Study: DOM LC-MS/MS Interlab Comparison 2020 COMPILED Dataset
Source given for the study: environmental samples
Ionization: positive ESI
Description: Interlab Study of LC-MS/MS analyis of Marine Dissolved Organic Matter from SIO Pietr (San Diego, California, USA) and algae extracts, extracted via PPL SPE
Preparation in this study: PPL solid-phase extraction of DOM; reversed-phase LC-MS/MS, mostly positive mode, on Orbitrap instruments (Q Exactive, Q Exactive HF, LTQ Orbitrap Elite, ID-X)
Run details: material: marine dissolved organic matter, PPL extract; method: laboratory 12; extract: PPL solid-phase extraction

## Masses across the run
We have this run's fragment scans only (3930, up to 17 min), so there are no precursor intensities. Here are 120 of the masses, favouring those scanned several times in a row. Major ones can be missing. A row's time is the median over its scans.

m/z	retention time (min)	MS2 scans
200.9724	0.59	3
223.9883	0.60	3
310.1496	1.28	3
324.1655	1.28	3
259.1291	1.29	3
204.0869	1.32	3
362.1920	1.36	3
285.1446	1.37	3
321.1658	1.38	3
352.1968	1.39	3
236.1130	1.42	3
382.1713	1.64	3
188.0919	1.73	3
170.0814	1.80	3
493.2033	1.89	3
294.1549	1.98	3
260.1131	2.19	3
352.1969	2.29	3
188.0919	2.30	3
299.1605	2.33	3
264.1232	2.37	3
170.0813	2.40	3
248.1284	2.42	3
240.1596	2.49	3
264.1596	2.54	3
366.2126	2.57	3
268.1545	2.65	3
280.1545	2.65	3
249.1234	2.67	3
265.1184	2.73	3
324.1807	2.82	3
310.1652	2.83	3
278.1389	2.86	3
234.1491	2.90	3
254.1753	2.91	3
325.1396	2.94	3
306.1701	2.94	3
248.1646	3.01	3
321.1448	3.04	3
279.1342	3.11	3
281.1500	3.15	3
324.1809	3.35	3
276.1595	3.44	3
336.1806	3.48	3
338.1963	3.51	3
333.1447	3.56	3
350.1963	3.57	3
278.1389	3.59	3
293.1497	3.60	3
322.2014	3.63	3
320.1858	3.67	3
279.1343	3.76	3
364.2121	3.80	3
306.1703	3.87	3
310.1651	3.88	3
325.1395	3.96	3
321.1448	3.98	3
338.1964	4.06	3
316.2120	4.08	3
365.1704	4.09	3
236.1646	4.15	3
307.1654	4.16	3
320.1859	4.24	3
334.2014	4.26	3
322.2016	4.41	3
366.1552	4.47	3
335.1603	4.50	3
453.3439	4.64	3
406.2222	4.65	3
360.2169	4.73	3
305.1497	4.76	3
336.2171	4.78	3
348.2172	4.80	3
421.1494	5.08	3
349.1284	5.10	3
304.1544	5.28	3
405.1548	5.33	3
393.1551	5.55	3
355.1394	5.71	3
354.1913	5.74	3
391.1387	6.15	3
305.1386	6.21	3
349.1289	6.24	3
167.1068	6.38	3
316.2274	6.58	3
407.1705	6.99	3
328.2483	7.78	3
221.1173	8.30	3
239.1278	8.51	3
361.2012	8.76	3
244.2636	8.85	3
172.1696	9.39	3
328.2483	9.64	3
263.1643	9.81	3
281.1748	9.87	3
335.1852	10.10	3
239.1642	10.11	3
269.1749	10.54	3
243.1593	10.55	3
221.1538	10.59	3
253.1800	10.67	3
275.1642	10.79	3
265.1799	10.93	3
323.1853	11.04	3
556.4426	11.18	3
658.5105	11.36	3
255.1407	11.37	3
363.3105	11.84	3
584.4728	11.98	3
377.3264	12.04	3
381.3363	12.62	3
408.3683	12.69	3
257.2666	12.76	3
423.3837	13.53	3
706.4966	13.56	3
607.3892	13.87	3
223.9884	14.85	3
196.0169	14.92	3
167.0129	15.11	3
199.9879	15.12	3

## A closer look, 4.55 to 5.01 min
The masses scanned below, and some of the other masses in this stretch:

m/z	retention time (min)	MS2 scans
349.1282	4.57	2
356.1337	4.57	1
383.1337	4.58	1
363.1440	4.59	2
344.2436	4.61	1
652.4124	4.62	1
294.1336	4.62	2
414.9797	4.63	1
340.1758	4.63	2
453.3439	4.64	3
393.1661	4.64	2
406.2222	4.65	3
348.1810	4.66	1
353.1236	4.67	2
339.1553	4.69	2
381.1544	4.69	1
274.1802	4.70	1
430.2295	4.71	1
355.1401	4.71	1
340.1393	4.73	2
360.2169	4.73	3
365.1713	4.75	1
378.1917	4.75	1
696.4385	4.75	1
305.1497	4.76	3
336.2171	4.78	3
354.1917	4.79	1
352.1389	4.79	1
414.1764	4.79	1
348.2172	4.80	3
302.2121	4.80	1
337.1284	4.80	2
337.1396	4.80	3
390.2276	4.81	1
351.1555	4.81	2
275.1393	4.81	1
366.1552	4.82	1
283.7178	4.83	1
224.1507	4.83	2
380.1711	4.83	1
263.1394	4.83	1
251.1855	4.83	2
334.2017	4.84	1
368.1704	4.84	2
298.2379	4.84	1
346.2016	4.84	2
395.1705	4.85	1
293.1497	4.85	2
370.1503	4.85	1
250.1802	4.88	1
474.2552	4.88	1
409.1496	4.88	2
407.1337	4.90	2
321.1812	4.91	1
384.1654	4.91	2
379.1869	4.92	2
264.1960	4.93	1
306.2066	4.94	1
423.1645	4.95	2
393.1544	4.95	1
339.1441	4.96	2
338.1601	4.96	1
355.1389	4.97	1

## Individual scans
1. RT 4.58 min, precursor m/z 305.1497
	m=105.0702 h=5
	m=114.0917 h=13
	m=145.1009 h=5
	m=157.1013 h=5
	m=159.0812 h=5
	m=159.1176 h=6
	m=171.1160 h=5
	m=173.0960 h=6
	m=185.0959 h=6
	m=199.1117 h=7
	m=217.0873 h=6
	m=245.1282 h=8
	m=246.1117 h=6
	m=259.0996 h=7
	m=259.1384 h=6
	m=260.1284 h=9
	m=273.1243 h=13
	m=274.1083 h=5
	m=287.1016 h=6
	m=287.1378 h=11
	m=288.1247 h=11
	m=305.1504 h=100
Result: Tentative composition C16H21N2O4+.
Peaks:
105.0702 C8H9+
114.0917 C6H12NO+
145.1009 C11H13+
157.1013 C12H13+
159.0812 C11H11O+
159.1176 C12H15+
173.0960 C12H13O+
185.0959 C13H13O+
199.1117 C14H15O+
217.0873 C13H13O3+ (C3H8N2O lost)
260.1284 C15H18NO3+ (CH3NO lost)
273.1243 C15H17N2O3+ (CH4O lost)
274.1083 C15H16NO4+ (CH5N lost)
288.1247 C16H18NO4+ (NH3 lost)
305.1504 C16H21N2O4+ precursor

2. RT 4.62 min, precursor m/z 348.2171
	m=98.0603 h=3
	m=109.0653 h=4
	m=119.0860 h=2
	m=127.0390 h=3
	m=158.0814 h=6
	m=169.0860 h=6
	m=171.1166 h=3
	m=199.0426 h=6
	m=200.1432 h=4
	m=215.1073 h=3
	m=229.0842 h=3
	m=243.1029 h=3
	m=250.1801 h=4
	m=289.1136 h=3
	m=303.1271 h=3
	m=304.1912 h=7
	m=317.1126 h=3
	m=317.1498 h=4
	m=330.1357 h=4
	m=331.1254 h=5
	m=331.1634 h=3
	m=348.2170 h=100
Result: Ion formula C20H30NO4+; adduct and structure open.
Peaks:
98.0603 C5H8NO+
109.0653 C7H9O+
119.0860 C9H11+
127.0390 C6H7O3+
158.0814 C7H12NO3+
169.0860 C9H13O3+
171.1166 C13H15+
200.1432 C14H18N+
215.1073 C14H15O2+
250.1801 C15H24NO2+ (C5H6O2 lost)
304.1912 C18H26NO3+ (C2H4O lost)
348.2170 C20H30NO4+ precursor

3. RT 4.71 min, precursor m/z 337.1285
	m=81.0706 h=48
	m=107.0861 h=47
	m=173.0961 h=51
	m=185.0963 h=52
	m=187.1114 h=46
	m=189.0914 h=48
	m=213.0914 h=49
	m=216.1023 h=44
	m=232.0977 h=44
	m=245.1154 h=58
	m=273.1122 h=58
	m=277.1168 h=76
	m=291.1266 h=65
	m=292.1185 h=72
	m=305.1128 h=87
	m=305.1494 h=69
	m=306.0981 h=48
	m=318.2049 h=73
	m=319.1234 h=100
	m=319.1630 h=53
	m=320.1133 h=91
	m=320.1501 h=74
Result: Tentative composition C17H21O7+.

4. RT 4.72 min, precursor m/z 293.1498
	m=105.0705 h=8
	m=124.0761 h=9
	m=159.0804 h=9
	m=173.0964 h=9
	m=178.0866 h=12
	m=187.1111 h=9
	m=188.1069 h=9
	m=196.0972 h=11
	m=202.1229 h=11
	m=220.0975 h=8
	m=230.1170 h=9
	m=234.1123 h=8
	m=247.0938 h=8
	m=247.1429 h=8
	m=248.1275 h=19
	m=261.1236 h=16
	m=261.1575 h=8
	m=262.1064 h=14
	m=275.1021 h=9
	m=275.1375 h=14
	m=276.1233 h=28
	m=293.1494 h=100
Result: Ion C15H21N2O4+, likely [M+H]+ of C15H20N2O4; structure open.
Peaks:
105.0705 C8H9+
124.0761 C7H10NO+
159.0804 C11H11O+
173.0964 C12H13O+
178.0866 C10H12NO2+
188.1069 C12H14NO+
196.0972 C10H14NO3+ (C5H7NO lost)
202.1229 C13H16NO+ (C2H5NO3 lost)
220.0975 C12H14NO3+ (C3H7NO lost)
234.1123 C13H16NO3+ (C2H5NO lost)
261.1236 C14H17N2O3+ (CH4O lost)
276.1233 C15H18NO4+ (NH3 lost)
293.1494 C15H21N2O4+ precursor
Chance of each structure for C15H20N2O4 [M+H]+:
Bripiodionen, CC(C)C1OC(=C2C(=O)C(CC(N)=O)N=C2O)C=CC1C 13%
something else 87%

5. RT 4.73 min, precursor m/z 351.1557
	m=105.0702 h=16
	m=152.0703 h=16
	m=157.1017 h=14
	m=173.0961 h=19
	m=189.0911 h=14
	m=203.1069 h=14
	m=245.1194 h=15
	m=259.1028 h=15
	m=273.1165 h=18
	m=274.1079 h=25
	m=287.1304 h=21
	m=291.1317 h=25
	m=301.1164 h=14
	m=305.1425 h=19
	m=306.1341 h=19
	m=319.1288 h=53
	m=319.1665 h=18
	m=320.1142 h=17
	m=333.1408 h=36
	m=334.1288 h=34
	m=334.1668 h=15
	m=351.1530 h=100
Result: Precursor loses NH3 to 334.1288, CH5N to 320.1142, CH3NO to 306.1341. Small ions: 157.1017 C12H13+, 105.0702 C8H9+. No confident formula. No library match.

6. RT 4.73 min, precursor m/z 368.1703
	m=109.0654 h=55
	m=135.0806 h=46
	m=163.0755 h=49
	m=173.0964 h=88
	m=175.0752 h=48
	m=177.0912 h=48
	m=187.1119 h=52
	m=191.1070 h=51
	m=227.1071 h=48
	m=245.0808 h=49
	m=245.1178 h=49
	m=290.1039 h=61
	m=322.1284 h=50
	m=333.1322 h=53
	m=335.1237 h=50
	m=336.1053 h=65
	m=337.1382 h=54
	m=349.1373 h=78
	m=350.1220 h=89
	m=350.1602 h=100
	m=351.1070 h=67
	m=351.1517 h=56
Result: Ion formula C18H26NO7+; adduct and structure open.
Peaks:
109.0654 C7H9O+
135.0806 C9H11O+
163.0755 C10H11O2+
173.0964 C12H13O+
175.0752 C11H11O2+
177.0912 C11H13O2+
187.1119 C13H15O+
191.1070 C12H15O2+
227.1071 C15H15O2+
245.1178 C15H17O3+
290.1039 C15H16NO5+
322.1284 C16H20NO6+ (C2H6O lost)
350.1602 C18H24NO6+ (H2O lost)

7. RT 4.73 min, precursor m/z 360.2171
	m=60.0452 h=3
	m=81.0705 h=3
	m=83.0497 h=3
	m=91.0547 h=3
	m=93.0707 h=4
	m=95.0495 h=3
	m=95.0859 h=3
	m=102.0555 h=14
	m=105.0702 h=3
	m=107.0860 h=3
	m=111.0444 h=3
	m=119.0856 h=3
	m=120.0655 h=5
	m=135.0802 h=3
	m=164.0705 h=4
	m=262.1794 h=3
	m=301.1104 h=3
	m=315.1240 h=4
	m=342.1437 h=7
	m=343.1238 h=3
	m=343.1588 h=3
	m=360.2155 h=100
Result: Small ions: 120.0655 C4H10NO3+, 119.0856 C9H11+, 111.0444 C6H7O2+, 107.0860 C8H11+, 105.0702 C8H9+, 102.0555 C4H8NO2+, 95.0859 C7H11+, 95.0495 C6H7O+, 93.0707 C7H9+, 91.0547 C7H7+, 83.0497 C5H7O+, 81.0705 C6H9+. Commonly read as 91.0547 (benzyl or tropylium), though other structures fit. No confident formula. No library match.

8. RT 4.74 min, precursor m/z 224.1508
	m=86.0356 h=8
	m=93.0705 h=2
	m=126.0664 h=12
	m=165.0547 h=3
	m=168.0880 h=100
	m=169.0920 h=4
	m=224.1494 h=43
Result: Ion C10H18N5O+, likely [M+H]+ of C10H17N5O; structure open. Likely class: Triazines.
Peaks:
126.0664 C5H8N3O+ (C5H10N2 lost)
168.0880 C6H10N5O+ (C4H8 lost)
224.1494 C10H18N5O+ precursor
Chance of each structure for C10H17N5O [M+H]+:
CC(C)(C)Nc1nc(NC2CC2)nc(=O)[nH]1 49%
C=CCOc1nc(N)nc(NC(C)(C)C)n1 (in silico) 4%
something else 47%

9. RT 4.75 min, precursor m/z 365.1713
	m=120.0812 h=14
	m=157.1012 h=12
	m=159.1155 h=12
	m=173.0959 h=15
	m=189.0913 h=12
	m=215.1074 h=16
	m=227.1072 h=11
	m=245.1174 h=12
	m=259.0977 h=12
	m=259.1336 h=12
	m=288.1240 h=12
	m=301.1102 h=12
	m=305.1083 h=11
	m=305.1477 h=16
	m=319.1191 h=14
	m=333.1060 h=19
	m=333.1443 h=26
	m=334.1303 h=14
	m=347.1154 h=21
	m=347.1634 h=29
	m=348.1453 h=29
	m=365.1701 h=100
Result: Ion C18H25N2O6+, likely [M+NH4]+ of C18H21NO6; structure open.
Peaks:
120.0812 C8H10N+
157.1012 C12H13+
173.0959 C12H13O+
189.0913 C12H13O2+
215.1074 C14H15O2+
227.1072 C15H15O2+
245.1174 C15H17O3+
259.0977 C15H15O4+
259.1336 C16H19O3+
288.1240 C16H18NO4+ (C2H7NO2 lost)
319.1191 C17H19O6+ (CH6N2 lost)
334.1303 C17H20NO6+ (CH5N lost)
348.1453 C18H22NO6+ (NH3 lost)
365.1701 C18H25N2O6+ precursor

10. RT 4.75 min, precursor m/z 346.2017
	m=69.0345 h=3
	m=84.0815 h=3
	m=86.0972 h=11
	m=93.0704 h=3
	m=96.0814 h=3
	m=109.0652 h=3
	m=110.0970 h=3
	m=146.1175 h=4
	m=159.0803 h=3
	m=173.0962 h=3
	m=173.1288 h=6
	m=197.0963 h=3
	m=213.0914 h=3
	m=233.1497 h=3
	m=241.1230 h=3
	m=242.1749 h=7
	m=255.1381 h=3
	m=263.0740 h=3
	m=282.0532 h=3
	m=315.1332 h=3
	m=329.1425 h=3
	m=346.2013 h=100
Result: Tentative composition C20H28NO4+.
Peaks:
69.0345 C4H5O+
84.0815 C5H10N+
86.0972 C5H12N+
93.0704 C7H9+
96.0814 C6H10N+
109.0652 C7H9O+
110.0970 C7H12N+
146.1175 C7H16NO2+
159.0803 C11H11O+
173.0962 C12H13O+
197.0963 C14H13O+
213.0914 C14H13O2+
241.1230 C16H17O2+
242.1749 C13H24NO3+
255.1381 C17H19O2+ (C3H9NO2 lost)
346.2013 C20H28NO4+ precursor

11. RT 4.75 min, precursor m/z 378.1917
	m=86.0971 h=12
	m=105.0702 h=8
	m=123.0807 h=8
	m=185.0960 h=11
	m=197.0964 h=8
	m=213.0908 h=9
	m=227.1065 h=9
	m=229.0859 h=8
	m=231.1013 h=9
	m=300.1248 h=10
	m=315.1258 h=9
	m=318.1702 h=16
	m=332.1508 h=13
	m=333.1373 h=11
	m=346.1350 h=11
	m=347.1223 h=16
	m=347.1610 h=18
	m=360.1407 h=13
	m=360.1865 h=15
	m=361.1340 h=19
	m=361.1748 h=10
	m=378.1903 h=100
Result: Tentative composition C20H28NO6+.
Peaks:
86.0971 C5H12N+
105.0702 C8H9+
185.0960 C13H13O+
197.0964 C14H13O+
213.0908 C14H13O2+
227.1065 C15H15O2+
229.0859 C14H13O3+
231.1013 C14H15O3+
300.1248 C17H18NO4+
318.1702 C18H24NO4+ (C2H4O2 lost)
332.1508 C18H22NO5+ (C2H6O lost)
378.1903 C20H28NO6+ precursor

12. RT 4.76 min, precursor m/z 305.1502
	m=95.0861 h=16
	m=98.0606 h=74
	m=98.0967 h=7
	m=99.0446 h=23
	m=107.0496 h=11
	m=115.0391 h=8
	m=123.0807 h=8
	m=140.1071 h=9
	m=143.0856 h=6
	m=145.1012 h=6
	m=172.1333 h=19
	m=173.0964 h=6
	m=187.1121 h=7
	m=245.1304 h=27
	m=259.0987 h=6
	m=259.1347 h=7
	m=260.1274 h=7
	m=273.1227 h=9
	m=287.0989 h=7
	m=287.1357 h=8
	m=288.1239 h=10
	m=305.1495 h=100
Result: Ion formula C16H21N2O4+; adduct and structure open.
Peaks:
95.0861 C7H11+
98.0606 C5H8NO+
98.0967 C6H12N+
99.0446 C5H7O2+
107.0496 C7H7O+
115.0391 C5H7O3+
140.1071 C8H14NO+
143.0856 C11H11+
145.1012 C11H13+
173.0964 C12H13O+
187.1121 C13H15O+
288.1239 C16H18NO4+ (NH3 lost)
305.1495 C16H21N2O4+ precursor

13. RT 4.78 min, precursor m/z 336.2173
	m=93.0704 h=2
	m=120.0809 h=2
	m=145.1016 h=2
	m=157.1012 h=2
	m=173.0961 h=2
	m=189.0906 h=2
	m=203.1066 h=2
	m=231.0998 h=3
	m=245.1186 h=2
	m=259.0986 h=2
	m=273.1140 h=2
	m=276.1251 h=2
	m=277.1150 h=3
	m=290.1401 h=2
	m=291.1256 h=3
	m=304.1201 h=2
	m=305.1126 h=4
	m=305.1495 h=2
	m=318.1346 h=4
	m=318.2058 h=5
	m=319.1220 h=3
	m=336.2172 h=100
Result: Tentative composition C19H30NO4+.

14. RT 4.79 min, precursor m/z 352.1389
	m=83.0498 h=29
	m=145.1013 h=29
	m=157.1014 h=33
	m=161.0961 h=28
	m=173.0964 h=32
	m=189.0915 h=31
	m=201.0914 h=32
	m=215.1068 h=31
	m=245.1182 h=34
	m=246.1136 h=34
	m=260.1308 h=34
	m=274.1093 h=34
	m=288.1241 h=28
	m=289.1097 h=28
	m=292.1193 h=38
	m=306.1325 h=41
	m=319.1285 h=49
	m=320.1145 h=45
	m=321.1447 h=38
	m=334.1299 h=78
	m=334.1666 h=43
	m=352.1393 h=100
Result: Ion formula C17H22NO7+; adduct and structure open.
Peaks:
83.0498 C5H7O+
145.1013 C11H13+
157.1014 C12H13+
161.0961 C11H13O+
173.0964 C12H13O+
189.0915 C12H13O2+
201.0914 C13H13O2+
215.1068 C14H15O2+
245.1182 C15H17O3+
246.1136 C14H16NO3+
274.1093 C15H16NO4+ (C2H6O3 lost)
288.1241 C16H18NO4+ (CH2O2 + H2O lost)
292.1193 C15H18NO5+ (C2H4O2 lost)
320.1145 C16H18NO6+ (CH4O lost)
334.1299 C17H20NO6+ (H2O lost)
352.1393 C17H22NO7+ precursor

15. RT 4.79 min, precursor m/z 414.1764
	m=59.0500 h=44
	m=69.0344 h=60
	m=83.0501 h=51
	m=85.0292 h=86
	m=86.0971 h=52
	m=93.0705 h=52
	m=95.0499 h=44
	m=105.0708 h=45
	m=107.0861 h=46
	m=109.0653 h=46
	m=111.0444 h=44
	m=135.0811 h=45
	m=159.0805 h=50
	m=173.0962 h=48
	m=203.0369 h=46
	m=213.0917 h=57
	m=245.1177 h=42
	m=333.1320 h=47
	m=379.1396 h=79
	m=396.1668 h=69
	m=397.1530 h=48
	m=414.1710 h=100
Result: Ion formula C19H28NO9+; adduct and structure open.
Peaks:
59.0500 C3H7O+
69.0344 C4H5O+
83.0501 C5H7O+
85.0292 C4H5O2+
93.0705 C7H9+
95.0499 C6H7O+
105.0708 C8H9+
107.0861 C8H11+
109.0653 C7H9O+
111.0444 C6H7O2+
135.0811 C9H11O+
159.0805 C11H11O+
173.0962 C12H13O+
213.0917 C14H13O2+
245.1177 C15H17O3+
379.1396 C19H23O8+ (H2O + NH3 lost)
396.1668 C19H26NO8+ (H2O lost)

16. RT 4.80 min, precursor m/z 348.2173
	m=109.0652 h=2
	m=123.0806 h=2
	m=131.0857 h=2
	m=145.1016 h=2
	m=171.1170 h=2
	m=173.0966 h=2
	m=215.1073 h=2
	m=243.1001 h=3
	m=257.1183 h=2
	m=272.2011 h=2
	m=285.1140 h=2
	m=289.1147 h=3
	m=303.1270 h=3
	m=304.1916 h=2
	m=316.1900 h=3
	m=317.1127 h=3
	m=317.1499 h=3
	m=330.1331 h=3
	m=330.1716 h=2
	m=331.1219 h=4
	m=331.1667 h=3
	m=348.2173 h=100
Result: Tentative composition C20H30NO4+.
Peaks:
109.0652 C7H9O+
131.0857 C10H11+
145.1016 C11H13+
171.1170 C13H15+
173.0966 C12H13O+
215.1073 C14H15O2+
272.2011 C18H26NO+ (C2H4O3 lost)
304.1916 C18H26NO3+ (C2H4O lost)
348.2173 C20H30NO4+ precursor

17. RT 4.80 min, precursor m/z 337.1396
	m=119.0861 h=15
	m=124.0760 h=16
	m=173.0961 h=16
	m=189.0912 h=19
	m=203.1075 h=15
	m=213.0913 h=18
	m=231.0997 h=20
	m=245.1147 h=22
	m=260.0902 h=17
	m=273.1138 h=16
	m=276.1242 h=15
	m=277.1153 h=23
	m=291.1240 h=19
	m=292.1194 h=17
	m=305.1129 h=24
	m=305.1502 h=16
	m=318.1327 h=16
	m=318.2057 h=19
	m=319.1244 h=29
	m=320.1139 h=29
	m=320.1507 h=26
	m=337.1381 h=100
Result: Tentative composition C16H21N2O6+.
Peaks:
119.0861 C9H11+
124.0760 C7H10NO+
173.0961 C12H13O+
189.0912 C12H13O2+
203.1075 C13H15O2+
213.0913 C14H13O2+
245.1147 C10H17N2O5+ (C6H4O lost)
276.1242 C15H18NO4+ (CH3NO2 lost)
292.1194 C15H18NO5+ (CH3NO lost)
320.1139 C16H18NO6+ (NH3 lost)
337.1381 C16H21N2O6+ precursor

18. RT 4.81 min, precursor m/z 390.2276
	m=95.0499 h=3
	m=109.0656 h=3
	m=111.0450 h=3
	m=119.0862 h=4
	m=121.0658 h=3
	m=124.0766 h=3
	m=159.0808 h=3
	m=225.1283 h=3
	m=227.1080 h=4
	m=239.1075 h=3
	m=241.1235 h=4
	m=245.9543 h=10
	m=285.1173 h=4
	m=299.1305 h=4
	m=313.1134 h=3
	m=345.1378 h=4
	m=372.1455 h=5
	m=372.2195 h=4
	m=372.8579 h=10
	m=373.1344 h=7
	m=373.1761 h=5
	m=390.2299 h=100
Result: Tentative composition C22H32NO5+.
Peaks:
95.0499 C6H7O+
109.0656 C7H9O+
111.0450 C6H7O2+
119.0862 C9H11+
121.0658 C8H9O+
159.0808 C11H11O+
225.1283 C16H17O+
227.1080 C15H15O2+
241.1235 C16H17O2+
390.2299 C22H32NO5+ precursor

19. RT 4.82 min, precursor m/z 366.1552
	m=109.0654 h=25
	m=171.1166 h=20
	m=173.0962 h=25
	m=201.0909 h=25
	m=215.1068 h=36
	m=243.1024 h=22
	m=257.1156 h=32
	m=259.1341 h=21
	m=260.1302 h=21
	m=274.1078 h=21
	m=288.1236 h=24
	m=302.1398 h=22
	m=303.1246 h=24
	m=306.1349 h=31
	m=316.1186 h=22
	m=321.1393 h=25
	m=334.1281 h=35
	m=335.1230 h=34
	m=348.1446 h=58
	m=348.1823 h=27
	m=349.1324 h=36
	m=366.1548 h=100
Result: Ion formula C18H24NO7+; adduct and structure open.
Peaks:
109.0654 C7H9O+
171.1166 C13H15+
173.0962 C12H13O+
201.0909 C13H13O2+
215.1068 C14H15O2+
243.1024 C15H15O3+
259.1341 C16H19O3+
274.1078 C15H16NO4+ (C3H8O3 lost)
288.1236 C16H18NO4+ (C2H6O3 lost)
302.1398 C17H20NO4+ (CH2O2 + H2O lost)
303.1246 C17H19O5+ (CH5NO2 lost)
306.1349 C16H20NO5+ (C2H4O2 lost)
316.1186 C17H18NO5+
348.1446 C18H22NO6+ (H2O lost)
366.1548 C18H24NO7+ precursor

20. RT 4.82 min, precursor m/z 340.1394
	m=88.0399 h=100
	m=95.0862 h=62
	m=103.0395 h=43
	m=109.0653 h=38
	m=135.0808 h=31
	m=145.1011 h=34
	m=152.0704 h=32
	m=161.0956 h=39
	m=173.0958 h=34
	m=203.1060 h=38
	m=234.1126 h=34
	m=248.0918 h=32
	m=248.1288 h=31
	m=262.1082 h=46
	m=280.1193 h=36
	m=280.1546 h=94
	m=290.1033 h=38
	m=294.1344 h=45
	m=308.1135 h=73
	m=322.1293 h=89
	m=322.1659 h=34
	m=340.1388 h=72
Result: Ion C16H22NO7+, likely [M+H]+ of C16H21NO7; structure open.
Peaks:
88.0399 C3H6NO2+
95.0862 C7H11+
103.0395 C4H7O3+
109.0653 C7H9O+
135.0808 C9H11O+
145.1011 C11H13+
152.0704 C8H10NO2+
161.0956 C11H13O+
173.0958 C12H13O+
234.1126 C13H16NO3+
248.0918 C13H14NO4+ (C3H8O3 lost)
248.1288 C14H18NO3+ (C2H4O4 lost)
262.1082 C14H16NO4+ (C2H6O3 lost)
280.1193 C14H18NO5+ (C2H4O2 lost)
290.1033 C15H16NO5+
294.1344 C15H20NO5+ (CH2O2 lost)
308.1135 C15H18NO6+ (CH4O lost)
322.1293 C16H20NO6+ (H2O lost)
340.1388 C16H22NO7+ precursor

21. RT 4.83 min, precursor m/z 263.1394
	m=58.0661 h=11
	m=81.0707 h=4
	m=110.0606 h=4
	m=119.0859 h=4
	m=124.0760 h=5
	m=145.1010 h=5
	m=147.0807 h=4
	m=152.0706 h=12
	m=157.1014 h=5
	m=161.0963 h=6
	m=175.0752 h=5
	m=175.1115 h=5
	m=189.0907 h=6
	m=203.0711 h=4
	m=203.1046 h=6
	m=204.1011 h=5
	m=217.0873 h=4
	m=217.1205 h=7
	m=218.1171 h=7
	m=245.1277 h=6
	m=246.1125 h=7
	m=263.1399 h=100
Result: Ion C14H19N2O3+, likely [M+H]+ of C14H18N2O3; structure open.
Peaks:
58.0661 C3H8N+
81.0707 C6H9+
110.0606 C6H8NO+
119.0859 C9H11+
124.0760 C7H10NO+
145.1010 C11H13+
147.0807 C10H11O+
152.0706 C8H10NO2+
157.1014 C12H13+
161.0963 C11H13O+
175.0752 C11H11O2+ (C3H8N2O lost)
175.1115 C12H15O+ (C2H4N2O2 lost)
189.0907 C12H13O2+ (C2H6N2O lost)
203.0711 C12H11O3+ (C2H8N2 lost)
217.0873 C13H13O3+ (CH6N2 lost)
246.1125 C14H16NO3+ (NH3 lost)
263.1399 C14H19N2O3+ precursor
Chance of each structure for C14H18N2O3 [M+H]+:
Methohexital, C=CCC1(C(C)C#CCC)C(=O)NC(=O)N(C)C1=O 9%
Reposal, CCC1(C2=CC3CCC(C2)C3)C(=O)NC(=O)NC1=O 4%
something else 87%

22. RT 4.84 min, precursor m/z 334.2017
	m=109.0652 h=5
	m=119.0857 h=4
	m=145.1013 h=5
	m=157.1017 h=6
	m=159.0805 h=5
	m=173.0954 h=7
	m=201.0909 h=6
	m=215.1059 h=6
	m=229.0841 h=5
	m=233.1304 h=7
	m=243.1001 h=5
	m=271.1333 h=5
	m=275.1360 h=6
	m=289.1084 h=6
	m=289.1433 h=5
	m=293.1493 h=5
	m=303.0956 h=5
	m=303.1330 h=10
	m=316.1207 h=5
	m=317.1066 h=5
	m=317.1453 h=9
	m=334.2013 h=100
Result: Tentative composition C19H28NO4+.

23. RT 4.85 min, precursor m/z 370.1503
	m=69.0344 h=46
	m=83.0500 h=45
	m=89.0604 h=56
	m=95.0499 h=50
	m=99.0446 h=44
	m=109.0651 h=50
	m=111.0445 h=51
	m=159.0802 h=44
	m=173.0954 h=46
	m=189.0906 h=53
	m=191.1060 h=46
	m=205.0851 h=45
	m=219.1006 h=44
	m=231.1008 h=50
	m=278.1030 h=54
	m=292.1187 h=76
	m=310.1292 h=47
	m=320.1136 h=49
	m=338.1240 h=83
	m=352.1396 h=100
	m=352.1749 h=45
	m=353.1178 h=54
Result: Tentative composition C17H24NO8+.
Peaks:
69.0344 C4H5O+
83.0500 C5H7O+
89.0604 C4H9O2+
95.0499 C6H7O+
99.0446 C5H7O2+
109.0651 C7H9O+
111.0445 C6H7O2+
159.0802 C11H11O+
278.1030 C14H16NO5+ (C3H8O3 lost)
292.1187 C15H18NO5+ (C2H6O3 lost)
310.1292 C15H20NO6+ (C2H4O2 lost)
320.1136 C16H18NO6+
338.1240 C16H20NO7+ (CH4O lost)
352.1396 C17H22NO7+ (H2O lost)

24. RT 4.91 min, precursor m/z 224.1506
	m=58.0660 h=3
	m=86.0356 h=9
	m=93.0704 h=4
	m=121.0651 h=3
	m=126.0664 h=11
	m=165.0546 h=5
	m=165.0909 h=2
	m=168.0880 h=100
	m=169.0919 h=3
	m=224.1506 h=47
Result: Ion C10H18N5O+, likely [M+H]+ of C10H17N5O; structure open. Likely class: Triazines.
Peaks:
93.0704 C7H9+
126.0664 C5H8N3O+ (C5H10N2 lost)
168.0880 C6H10N5O+ (C4H8 lost)
224.1506 C10H18N5O+ precursor
Chance of each structure for C10H17N5O [M+H]+:
CC(C)(C)Nc1nc(NC2CC2)nc(=O)[nH]1 49%
C=CCOc1nc(N)nc(NC(C)(C)C)n1 (in silico) 4%
something else 47%

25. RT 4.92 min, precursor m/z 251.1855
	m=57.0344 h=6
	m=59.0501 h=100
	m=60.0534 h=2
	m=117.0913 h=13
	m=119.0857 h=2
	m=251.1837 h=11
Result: [M+H]+ of C12H26O5; best candidate, uncertain: Tetrapropylene glycol, CC(O)COC(C)COC(C)COC(C)CO. Likely class: Organooxygen compounds.
Peaks:
57.0344 C3H5O+
59.0501 C3H7O+
117.0913 C6H13O2+
251.1837 C12H27O5+ precursor
Chance of each structure for C12H26O5 [M+H]+:
Tetrapropylene glycol, CC(O)COC(C)COC(C)COC(C)CO 51%
CC(O)COCC(C)OC(C)COCC(C)O 7%
1-[2-[2-(2-hydroxypropoxy)propoxy]propoxy]propan-2-ol, CC(O)COCC(C)OCC(C)OCC(C)O 6%
3-[3-[3-(3-hydroxypropoxy)propoxy]propoxy]propan-1-ol, OCCCOCCCOCCCOCCCO 4%
something else 32%

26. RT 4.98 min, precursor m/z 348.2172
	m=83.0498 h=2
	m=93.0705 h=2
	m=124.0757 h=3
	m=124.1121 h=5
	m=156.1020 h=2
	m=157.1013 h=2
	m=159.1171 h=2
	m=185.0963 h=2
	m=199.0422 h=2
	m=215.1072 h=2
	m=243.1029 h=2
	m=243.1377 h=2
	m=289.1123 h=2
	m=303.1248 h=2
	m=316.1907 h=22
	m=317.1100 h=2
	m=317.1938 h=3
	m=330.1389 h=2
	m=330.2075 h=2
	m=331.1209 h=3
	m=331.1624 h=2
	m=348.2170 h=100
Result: Ion C20H30NO4+, likely [M+H]+ of C20H29NO4; structure open.
Peaks:
83.0498 C5H7O+
93.0705 C7H9+
124.0757 C7H10NO+
124.1121 C8H14N+
156.1020 C8H14NO2+
157.1013 C12H13+
159.1171 C12H15+
185.0963 C13H13O+
215.1072 C14H15O2+
316.1907 C19H26NO3+ (CH4O lost)
330.2075 C20H28NO3+ (H2O lost)
348.2170 C20H30NO4+ precursor

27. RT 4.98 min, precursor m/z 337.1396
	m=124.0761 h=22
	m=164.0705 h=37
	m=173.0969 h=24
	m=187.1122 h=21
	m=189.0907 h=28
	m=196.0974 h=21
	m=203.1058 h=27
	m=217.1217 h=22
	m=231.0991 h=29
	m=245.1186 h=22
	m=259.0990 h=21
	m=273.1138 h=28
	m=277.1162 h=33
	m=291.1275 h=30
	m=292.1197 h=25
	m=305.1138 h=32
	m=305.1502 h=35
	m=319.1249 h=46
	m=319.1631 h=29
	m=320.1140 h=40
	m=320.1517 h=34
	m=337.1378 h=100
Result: Tentative composition C16H21N2O6+. This scan alone may not settle the call.
Peaks:
124.0761 C7H10NO+
164.0705 C9H10NO2+
173.0969 C12H13O+
187.1122 C13H15O+
189.0907 C12H13O2+
196.0974 C10H14NO3+
231.0991 C9H15N2O5+
245.1186 C15H17O3+ (CH4N2O3 lost)
292.1197 C15H18NO5+ (CH3NO lost)
305.1138 C15H17N2O5+ (CH4O lost)
320.1140 C16H18NO6+ (NH3 lost)
337.1378 C16H21N2O6+ precursor

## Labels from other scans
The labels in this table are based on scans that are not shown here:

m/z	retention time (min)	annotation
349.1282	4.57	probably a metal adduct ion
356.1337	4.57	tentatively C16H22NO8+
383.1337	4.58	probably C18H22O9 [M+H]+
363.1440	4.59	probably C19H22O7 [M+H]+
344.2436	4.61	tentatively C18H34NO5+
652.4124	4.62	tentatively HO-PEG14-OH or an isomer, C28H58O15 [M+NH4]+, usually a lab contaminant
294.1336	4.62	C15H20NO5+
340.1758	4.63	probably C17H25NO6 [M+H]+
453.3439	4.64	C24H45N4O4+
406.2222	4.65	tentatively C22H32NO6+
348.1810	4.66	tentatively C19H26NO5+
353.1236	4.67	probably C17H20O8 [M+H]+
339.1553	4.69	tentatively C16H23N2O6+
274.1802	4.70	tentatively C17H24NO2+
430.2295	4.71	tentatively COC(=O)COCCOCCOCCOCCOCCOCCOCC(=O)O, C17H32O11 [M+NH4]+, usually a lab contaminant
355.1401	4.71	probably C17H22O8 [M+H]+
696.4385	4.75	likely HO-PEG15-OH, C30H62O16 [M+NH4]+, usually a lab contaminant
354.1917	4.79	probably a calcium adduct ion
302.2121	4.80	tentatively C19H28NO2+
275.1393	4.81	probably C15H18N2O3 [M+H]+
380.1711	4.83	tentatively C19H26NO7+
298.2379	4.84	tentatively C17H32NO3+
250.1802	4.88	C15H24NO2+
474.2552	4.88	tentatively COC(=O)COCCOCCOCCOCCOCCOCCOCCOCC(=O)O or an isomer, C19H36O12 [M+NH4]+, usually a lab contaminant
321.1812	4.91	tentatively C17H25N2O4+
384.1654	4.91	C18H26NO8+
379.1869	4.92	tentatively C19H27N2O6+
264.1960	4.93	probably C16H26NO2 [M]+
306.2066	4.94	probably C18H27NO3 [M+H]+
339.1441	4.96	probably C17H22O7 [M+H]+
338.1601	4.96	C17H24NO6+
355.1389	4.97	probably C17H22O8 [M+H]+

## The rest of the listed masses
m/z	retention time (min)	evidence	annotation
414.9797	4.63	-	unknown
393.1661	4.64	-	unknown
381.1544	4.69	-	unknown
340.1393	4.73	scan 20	probably C16H21NO7 [M+H]+
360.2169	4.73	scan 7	unknown
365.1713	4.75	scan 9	probably C18H21NO6 [M+NH4]+
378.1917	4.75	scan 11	tentatively C20H28NO6+
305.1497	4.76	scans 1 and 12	tentatively C16H21N2O4+
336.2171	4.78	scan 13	tentatively C19H30NO4+
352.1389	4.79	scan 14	C17H22NO7+
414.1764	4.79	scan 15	C19H28NO9+
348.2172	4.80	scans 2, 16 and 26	probably C20H29NO4 [M+H]+
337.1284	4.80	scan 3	tentatively C17H21O7+
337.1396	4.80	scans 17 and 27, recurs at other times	tentatively C16H21N2O6+ (perhaps background, or a peak's tail)
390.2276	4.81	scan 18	tentatively C22H32NO5+
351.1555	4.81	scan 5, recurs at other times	unknown (perhaps background, or a peak's tail)
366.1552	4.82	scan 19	C18H24NO7+
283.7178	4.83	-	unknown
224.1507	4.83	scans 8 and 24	probably C10H17N5O [M+H]+
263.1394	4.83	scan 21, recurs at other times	probably C14H18N2O3 [M+H]+ (perhaps background, or a peak's tail)
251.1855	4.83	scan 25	tentatively Tetrapropylene glycol, C12H26O5 [M+H]+, usually a lab contaminant
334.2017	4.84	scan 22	tentatively C19H28NO4+
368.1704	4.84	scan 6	C18H26NO7+
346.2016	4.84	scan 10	tentatively C20H28NO4+
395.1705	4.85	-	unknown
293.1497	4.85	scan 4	probably C15H20N2O4 [M+H]+
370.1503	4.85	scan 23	tentatively C17H24NO8+
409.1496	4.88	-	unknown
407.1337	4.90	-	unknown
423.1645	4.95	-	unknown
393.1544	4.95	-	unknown